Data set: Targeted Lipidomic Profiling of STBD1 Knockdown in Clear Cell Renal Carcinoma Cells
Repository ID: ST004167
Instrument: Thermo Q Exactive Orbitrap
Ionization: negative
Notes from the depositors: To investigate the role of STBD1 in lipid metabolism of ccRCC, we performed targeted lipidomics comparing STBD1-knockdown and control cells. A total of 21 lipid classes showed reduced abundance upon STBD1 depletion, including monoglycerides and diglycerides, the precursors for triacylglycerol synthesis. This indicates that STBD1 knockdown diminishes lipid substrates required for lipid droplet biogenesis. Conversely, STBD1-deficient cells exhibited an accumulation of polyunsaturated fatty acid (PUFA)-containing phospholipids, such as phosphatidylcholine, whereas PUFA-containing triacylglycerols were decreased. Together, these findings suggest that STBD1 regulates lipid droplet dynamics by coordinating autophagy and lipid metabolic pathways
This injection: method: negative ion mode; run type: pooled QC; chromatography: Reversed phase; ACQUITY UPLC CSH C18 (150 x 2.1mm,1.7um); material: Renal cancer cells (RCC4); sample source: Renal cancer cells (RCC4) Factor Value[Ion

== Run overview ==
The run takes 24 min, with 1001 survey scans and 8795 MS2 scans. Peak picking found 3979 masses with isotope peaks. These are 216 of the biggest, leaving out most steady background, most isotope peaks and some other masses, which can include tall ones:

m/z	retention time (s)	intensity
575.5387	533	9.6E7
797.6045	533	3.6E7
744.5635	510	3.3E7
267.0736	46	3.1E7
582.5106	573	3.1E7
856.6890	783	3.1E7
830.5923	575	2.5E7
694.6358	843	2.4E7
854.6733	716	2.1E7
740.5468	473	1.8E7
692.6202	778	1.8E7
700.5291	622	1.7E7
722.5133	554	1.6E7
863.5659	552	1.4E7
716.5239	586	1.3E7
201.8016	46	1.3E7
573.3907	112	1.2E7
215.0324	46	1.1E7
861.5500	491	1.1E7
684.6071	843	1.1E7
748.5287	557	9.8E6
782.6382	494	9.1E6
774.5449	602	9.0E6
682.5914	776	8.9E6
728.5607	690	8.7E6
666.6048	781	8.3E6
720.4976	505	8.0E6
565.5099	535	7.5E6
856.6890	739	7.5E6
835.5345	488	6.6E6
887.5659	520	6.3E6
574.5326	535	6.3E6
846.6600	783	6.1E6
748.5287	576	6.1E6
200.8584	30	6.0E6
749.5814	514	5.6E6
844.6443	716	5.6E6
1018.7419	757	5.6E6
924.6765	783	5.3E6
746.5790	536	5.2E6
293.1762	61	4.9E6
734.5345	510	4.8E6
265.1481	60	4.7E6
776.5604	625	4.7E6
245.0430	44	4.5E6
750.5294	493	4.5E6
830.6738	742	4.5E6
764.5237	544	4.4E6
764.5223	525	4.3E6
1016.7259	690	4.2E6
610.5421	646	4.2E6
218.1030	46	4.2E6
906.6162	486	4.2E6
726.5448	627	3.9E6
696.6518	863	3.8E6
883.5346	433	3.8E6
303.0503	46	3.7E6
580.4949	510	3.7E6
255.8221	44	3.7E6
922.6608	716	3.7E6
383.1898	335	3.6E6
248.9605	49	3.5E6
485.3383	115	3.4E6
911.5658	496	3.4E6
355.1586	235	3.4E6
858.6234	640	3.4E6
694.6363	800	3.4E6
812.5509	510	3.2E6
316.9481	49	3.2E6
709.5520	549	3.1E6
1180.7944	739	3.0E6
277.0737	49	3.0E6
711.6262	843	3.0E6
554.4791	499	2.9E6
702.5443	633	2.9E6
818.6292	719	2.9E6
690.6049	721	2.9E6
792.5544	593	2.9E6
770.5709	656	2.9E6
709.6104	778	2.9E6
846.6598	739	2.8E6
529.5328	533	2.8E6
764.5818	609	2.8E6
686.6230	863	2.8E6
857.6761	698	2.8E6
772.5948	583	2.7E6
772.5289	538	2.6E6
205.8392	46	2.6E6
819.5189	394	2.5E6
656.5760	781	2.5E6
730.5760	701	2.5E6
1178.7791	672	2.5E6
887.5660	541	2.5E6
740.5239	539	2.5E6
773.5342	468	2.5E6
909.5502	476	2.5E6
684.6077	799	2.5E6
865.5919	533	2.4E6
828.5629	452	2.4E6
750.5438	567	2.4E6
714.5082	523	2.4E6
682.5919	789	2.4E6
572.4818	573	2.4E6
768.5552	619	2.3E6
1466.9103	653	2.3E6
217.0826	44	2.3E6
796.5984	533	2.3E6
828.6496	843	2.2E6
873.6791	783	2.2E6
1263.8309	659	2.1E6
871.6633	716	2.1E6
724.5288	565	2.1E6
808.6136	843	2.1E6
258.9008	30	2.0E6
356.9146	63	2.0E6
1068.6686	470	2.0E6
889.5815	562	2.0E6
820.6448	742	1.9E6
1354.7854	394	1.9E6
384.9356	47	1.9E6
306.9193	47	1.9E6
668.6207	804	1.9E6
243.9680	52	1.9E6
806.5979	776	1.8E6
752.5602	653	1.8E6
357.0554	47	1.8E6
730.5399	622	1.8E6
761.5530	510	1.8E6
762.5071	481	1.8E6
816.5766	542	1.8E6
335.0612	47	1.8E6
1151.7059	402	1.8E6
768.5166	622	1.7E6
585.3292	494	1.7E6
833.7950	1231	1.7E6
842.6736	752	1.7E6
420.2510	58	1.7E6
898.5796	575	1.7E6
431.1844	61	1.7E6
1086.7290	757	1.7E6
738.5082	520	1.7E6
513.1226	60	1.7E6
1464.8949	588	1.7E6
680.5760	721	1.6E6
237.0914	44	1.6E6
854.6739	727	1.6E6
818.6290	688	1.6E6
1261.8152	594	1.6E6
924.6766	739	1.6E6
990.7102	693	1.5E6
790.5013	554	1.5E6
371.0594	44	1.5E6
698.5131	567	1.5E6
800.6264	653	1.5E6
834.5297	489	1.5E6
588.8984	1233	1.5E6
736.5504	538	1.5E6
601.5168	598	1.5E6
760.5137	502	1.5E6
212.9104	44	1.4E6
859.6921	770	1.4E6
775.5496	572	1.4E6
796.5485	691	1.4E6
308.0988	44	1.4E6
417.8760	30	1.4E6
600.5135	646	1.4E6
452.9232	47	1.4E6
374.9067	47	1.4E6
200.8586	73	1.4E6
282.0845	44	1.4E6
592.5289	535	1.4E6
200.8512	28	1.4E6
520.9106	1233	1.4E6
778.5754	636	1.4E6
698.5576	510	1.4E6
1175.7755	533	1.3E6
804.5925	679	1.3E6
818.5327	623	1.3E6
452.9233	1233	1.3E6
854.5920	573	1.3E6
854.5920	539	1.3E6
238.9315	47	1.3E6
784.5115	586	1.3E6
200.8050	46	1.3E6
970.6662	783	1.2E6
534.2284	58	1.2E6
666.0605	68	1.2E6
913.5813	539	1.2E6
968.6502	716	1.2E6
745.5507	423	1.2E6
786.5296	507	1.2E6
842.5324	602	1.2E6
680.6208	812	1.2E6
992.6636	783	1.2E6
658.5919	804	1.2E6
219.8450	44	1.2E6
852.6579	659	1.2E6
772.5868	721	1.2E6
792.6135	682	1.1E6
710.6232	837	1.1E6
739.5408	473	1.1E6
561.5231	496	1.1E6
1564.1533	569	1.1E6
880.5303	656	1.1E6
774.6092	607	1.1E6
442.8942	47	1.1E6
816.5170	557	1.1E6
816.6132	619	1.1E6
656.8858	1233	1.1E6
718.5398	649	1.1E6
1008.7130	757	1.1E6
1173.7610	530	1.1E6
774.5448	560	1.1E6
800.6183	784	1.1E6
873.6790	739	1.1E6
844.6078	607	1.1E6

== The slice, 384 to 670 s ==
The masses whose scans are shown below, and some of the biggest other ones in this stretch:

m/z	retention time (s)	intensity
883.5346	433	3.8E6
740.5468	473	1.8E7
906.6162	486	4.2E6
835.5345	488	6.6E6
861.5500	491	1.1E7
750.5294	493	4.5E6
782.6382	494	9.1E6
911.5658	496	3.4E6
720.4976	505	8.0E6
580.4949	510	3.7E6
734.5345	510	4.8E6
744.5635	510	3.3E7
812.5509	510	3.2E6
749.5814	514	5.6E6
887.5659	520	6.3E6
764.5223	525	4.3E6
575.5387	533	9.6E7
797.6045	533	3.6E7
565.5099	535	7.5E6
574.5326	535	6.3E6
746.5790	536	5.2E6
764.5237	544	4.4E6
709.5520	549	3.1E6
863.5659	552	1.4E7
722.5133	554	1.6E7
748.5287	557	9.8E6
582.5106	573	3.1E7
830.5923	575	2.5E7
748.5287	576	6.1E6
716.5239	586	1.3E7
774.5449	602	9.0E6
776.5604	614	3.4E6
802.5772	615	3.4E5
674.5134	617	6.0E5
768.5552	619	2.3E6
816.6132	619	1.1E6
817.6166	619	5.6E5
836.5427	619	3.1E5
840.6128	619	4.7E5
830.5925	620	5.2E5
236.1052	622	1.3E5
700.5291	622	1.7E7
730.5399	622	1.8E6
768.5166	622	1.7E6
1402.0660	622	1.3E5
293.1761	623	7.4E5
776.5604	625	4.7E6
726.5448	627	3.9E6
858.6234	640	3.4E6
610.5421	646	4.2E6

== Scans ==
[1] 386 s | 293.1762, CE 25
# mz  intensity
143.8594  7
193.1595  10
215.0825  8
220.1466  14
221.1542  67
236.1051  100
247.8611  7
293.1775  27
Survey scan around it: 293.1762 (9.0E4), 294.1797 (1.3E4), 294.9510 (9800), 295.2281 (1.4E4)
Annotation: The ion is C17H25O4-. Confidence 1.00.
Assigned peaks: 293.1775 precursor; 236.1051 C13H16O4-•; 221.1542 C14H21O2- (C3H4O2 lost); 220.1466 C14H20O2-•; 193.1595 C13H21O- (C4H4O3 lost)

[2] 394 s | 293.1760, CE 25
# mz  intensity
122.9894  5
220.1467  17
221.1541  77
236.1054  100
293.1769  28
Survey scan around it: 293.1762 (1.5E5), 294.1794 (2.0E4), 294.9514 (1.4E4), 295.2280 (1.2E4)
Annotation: Likely formula C17H26O4 ([M-H]-, ion C17H25O4-). Confidence 0.99.
Chance of each structure for C17H26O4 [M-H]-: CC(C)(C)C1=CC(O)(CCC(=O)O)C=C(C(C)(C)C)C1=O: 0.37; CCOC(=O)C1=CC(O)(C(C)(C)C)C(=O)C(C(C)(C)C)=C1: 0.04; (3,5-ditert-butyl-4-hydroxyphenyl) 3-hydroxypropanoate, CC(C)(C)c1cc(OC(=O)CCO)cc(C(C)(C)C)c1O: 0.04; not listed: 0.55
Assigned peaks: 293.1769 precursor; 236.1054 C13H16O4-•; 221.1541 C14H21O2- (C3H4O2 lost); 220.1467 C14H20O2-•

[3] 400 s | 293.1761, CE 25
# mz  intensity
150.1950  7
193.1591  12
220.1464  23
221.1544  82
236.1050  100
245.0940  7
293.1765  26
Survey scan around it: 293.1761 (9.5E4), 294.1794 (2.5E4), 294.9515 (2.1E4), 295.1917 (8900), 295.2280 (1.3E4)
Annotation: The ion is C17H25O4-. Confidence 1.00.
Assigned peaks: 293.1765 precursor; 236.1050 C13H16O4-•; 221.1544 C14H21O2- (C3H4O2 lost); 220.1464 C14H20O2-•; 193.1591 C13H21O- (C4H4O3 lost)

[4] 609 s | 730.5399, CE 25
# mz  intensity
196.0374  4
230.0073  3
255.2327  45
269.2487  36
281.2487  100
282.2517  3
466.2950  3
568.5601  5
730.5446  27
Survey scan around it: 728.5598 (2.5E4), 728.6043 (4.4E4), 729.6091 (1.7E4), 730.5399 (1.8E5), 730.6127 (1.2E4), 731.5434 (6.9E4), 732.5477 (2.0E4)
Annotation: [M-H]- of PE 17:0_18:1, C40H78NO8P (rule-based lipid annotation). Chain lengths come from the fragments; sn-positions and double-bond positions are open.
Assigned peaks: 730.5446 precursor; 281.2487 C18H33O2-; 269.2487 C17H33O2-; 255.2327 C16H31O2-

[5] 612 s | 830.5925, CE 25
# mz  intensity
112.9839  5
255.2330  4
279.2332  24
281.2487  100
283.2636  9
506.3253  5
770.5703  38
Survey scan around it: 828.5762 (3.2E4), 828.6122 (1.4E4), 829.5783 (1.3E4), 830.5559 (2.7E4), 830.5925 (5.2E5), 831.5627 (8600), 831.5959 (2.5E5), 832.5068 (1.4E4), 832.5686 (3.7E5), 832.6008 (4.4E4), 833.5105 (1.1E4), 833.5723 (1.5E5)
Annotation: phosphatidylcholine; PC 18:1_18:1; C44H84NO8P; [M+HCOO]-.
Assigned peaks: 770.5703 C43H81NO8P- (C2H4O2 lost); 506.3253 C25H49NO7P-; 283.2636 C18H35O2-; 281.2487 C18H33O2-; 279.2332 C18H31O2-; 255.2330 C16H31O2-

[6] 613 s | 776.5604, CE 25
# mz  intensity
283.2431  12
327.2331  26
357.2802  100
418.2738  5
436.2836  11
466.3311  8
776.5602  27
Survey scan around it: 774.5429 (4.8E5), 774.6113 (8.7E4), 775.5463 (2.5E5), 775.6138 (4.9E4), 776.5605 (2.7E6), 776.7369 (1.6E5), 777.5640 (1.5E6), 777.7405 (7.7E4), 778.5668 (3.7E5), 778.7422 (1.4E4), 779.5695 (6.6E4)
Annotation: The ion is C45H79NO7P-. Confidence 0.99. Class: Glycerophospholipids.
Assigned peaks: 776.5602 precursor; 466.3311 C23H49NO6P-; 436.2836 C21H43NO6P-; 418.2738 C21H41NO5P-; 357.2802 C24H37O2-; 327.2331 C22H31O2-; 283.2431 C21H31-

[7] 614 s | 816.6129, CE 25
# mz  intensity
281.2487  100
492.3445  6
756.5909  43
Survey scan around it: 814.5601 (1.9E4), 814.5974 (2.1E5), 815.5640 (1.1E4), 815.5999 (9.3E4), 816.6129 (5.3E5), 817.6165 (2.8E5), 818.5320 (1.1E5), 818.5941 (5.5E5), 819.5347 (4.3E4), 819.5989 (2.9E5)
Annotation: Likely formula C44H86NO7P ([M+HCOO]-, ion C45H87NO9P-). Confidence 0.98. Class: Glycerophospholipids.
Assigned peaks: 756.5909 C43H83NO7P- (C2H4O2 lost); 492.3445 C25H51NO6P-; 281.2487 C18H33O2-

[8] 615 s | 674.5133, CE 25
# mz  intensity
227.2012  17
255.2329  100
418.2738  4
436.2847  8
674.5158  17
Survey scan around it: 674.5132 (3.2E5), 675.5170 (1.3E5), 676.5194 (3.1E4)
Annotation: Likely formula C37H74NO7P ([M-H]-, ion C37H73NO7P-). Confidence 0.95. Class: Glycerophospholipids.
Assigned peaks: 674.5158 precursor; 255.2329 C16H31O2-; 227.2012 C14H27O2-

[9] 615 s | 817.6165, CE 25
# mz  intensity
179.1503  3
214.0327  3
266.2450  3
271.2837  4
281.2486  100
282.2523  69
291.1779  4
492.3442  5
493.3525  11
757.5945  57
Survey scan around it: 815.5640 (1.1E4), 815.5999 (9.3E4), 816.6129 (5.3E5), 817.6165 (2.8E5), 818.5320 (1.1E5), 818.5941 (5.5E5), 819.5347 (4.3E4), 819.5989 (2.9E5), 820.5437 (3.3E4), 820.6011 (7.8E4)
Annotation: The ion is C45H87NO9P-. The selected precursor is its M+1 isotope peak.

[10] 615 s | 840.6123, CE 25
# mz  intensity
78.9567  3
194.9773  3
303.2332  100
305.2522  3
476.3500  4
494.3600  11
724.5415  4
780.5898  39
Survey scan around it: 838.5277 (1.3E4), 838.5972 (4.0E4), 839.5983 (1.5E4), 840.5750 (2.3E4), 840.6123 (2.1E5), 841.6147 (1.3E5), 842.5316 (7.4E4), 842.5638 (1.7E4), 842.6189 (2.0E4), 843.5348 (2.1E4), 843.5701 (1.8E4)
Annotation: The ion is C47H87NO9P-. Confidence 1.00. Class: Glycerophospholipids.
Assigned peaks: 780.5898 C45H83NO7P- (C2H4O2 lost); 494.3600 C25H53NO6P-; 476.3500 C25H51NO5P-; 303.2332 C20H31O2-

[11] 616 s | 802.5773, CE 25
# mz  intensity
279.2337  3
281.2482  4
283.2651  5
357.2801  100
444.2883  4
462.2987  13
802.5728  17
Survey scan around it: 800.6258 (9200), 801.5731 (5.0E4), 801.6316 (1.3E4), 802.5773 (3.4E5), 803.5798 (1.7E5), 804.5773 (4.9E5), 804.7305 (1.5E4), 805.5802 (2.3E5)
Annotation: Likely formula C47H82NO7P ([M-H]-, ion C47H81NO7P-). Confidence 0.97. Class: Glycerophospholipids.
Assigned peaks: 802.5728 precursor; 462.2987 C23H45NO6P-; 444.2883 C23H43NO5P-; 357.2801 C24H37O2-; 283.2651 C18H35O2-; 281.2482 C18H33O2-

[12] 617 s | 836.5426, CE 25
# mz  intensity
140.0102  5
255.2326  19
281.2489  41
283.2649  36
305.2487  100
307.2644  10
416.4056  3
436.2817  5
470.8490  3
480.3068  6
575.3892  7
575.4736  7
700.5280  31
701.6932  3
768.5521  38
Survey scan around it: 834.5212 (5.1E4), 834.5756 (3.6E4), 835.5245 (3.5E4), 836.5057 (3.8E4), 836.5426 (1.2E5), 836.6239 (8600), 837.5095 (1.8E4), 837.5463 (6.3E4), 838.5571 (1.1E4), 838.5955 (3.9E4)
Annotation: [M-H+HCOONa]- of PE 38:3, C43H80NO8P. This ion alone may not settle the call. Confidence 0.91.
Assigned peaks: 480.3068 C21H48NNaO7P-; 436.2817 C19H44NNaO6P-; 307.2644 C20H35O2-; 305.2487 C20H33O2-; 283.2649 C18H35O2-; 281.2489 C18H33O2-; 255.2326 C16H31O2-

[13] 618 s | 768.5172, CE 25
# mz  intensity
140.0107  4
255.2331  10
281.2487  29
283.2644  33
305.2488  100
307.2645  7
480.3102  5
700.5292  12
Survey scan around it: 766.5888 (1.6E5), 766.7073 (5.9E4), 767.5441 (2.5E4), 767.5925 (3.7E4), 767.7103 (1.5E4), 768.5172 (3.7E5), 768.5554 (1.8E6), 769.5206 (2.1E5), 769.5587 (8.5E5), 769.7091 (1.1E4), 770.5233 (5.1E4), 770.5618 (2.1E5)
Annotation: [M-H+HCOONa]- of PE O-34:2, C39H76NO7P. This ion alone may not settle the call. Confidence 0.90.
Assigned peaks: 700.5292 C39H75NO7P- (CHNaO2 lost); 480.3102 C23H47NO7P-; 307.2645 C20H35O2-; 305.2488 C20H33O2-; 283.2644 C18H35O2-; 281.2487 C18H33O2-; 255.2331 C16H31O2-

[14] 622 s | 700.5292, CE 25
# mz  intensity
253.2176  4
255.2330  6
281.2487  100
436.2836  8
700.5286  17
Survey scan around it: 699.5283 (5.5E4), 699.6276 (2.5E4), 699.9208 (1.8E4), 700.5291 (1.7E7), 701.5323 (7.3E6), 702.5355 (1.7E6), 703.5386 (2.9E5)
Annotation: Comes out with scan 13, and the two masses fit one molecule, C39H76NO7P, as [M-H+HCOONa]- there and [M-H]- here. That would make the ion C39H75NO7P-.
Assigned peaks: 700.5286 precursor; 436.2836 C21H43NO6P-; 281.2487 C18H33O2-; 255.2330 C16H31O2-

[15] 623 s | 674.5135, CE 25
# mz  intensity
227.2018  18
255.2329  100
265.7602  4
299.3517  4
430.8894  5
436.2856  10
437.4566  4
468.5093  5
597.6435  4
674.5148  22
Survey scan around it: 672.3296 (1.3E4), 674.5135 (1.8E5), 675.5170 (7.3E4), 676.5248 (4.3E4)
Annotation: Likely formula C37H74NO7P ([M-H]-, ion C37H73NO7P-). Confidence 0.75. Class: Glycerophospholipids. A better scan would help confirm this.
Assigned peaks: 674.5148 precursor; 255.2329 C16H31O2-; 227.2018 C14H27O2-

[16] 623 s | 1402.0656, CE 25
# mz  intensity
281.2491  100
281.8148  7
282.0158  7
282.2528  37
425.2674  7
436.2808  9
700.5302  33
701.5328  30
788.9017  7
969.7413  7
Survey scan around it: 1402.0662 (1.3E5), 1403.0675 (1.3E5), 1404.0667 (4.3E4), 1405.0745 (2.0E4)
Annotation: Comes out with scan 13, and together they fit one molecule, C39H76NO7P, as [M-H+HCOONa]- there and [2M-H]- here. So this ion is probably C78H151N2O14P2-.
Assigned peaks: 969.7413 C51H107N2O10P2-; 425.2674 C20H42O7P-; 282.0158 C4H14NO9P2-; 281.2491 C18H33O2-

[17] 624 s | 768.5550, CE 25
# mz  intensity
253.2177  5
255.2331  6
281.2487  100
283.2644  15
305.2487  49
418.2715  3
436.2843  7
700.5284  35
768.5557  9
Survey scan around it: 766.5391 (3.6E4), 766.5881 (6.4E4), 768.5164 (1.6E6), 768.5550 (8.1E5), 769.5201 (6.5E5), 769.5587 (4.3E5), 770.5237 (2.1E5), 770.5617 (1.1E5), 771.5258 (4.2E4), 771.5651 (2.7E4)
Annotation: Appears at about the same time as scan 12, and the two masses fit one molecule, C43H80NO8P, as [M-H+HCOONa]- there and [M-H]- here. That would make the ion C43H79NO8P-.
Assigned peaks: 768.5557 precursor; 700.5284 C39H75NO7P- (C4H4O lost); 436.2843 C21H43NO6P-; 305.2487 C20H33O2-; 283.2644 C18H35O2-; 281.2487 C18H33O2-; 255.2331 C16H31O2-; 253.2177 C16H29O2-

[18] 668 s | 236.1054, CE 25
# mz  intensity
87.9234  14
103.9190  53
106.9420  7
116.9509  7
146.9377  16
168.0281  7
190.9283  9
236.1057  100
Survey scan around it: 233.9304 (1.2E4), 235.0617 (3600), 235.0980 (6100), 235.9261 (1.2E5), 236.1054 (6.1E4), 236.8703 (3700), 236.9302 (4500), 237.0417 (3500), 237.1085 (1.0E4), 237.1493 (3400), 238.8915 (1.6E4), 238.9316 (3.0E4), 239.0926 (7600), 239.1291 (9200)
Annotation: Reads as inorganic or metal-containing ion. Confidence 0.80. The spectrum may be mixed.

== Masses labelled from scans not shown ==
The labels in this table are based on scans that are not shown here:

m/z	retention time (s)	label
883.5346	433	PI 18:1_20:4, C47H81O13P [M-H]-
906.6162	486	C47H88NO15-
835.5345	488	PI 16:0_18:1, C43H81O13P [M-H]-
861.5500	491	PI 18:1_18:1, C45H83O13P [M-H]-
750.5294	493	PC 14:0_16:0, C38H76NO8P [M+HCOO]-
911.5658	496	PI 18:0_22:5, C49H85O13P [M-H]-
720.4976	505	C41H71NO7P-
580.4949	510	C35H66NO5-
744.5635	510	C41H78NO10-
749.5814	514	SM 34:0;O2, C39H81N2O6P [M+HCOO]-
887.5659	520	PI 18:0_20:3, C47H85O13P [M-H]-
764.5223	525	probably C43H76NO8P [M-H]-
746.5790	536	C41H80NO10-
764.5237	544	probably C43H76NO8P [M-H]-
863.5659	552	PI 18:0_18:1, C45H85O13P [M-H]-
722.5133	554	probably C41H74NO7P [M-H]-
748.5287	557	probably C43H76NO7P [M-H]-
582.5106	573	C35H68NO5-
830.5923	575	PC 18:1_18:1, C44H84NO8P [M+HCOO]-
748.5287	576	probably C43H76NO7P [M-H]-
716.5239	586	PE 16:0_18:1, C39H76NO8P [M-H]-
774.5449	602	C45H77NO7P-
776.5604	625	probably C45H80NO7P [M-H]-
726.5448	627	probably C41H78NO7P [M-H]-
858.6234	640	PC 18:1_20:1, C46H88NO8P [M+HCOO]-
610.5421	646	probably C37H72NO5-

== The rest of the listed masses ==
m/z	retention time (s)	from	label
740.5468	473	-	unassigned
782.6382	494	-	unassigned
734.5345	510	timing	probably [M+Cl]- of the molecule that gives 744.5635 (C40H77NO8)
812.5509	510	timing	probably [M+HCOO+HCOONa]- of the molecule that gives 744.5635 (C40H77NO8)
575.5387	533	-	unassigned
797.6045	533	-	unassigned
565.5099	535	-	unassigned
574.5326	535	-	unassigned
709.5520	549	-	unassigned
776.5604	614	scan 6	C45H79NO7P-
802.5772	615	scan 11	probably C47H82NO7P [M-H]-
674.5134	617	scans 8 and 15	probably C37H74NO7P [M-H]-
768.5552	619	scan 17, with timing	probably [M-H]- of the molecule that gives 836.5427 (likely PE 38:3)
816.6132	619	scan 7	probably C44H86NO7P [M+HCOO]-
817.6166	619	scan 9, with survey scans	probably an isotope peak of 816.6132
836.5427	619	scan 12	likely PE 38:3, C43H80NO8P [M-H+HCOONa]-
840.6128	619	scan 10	C47H87NO9P-
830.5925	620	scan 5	PC 18:1_18:1, C44H84NO8P [M+HCOO]-
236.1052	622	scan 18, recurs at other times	probably an inorganic or metal-containing ion (perhaps background, or a peak's tail)
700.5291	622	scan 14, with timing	probably [M-H]- of the molecule that gives 768.5166 (likely PE O-34:2)
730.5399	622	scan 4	PE 17:0_18:1, C40H78NO8P [M-H]-
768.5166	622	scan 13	likely PE O-34:2, C39H76NO7P [M-H+HCOONa]-
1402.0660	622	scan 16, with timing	probably [2M-H]- of the molecule that gives 768.5166 (likely PE O-34:2)
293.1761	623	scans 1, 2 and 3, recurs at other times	probably C17H26O4 [M-H]- (perhaps background, or a peak's tail)

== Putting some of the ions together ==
- At 510 s, 3 masses probably come from one molecule, C40H77NO8: 744.5635 [M+HCOO]-, 734.5345 [M+Cl]- and 812.5509 [M+HCOO+HCOONa]-.
- At 619 s, 2 masses probably come from one molecule, likely PE 38:3 (C43H80NO8P): 836.5427 [M-H+HCOONa]- and 768.5552 [M-H]-.
- At 622 s, 3 masses probably come from one molecule, likely PE O-34:2 (C39H76NO7P): 768.5166 [M-H+HCOONa]-, 700.5291 [M-H]- and 1402.0660 [2M-H]-.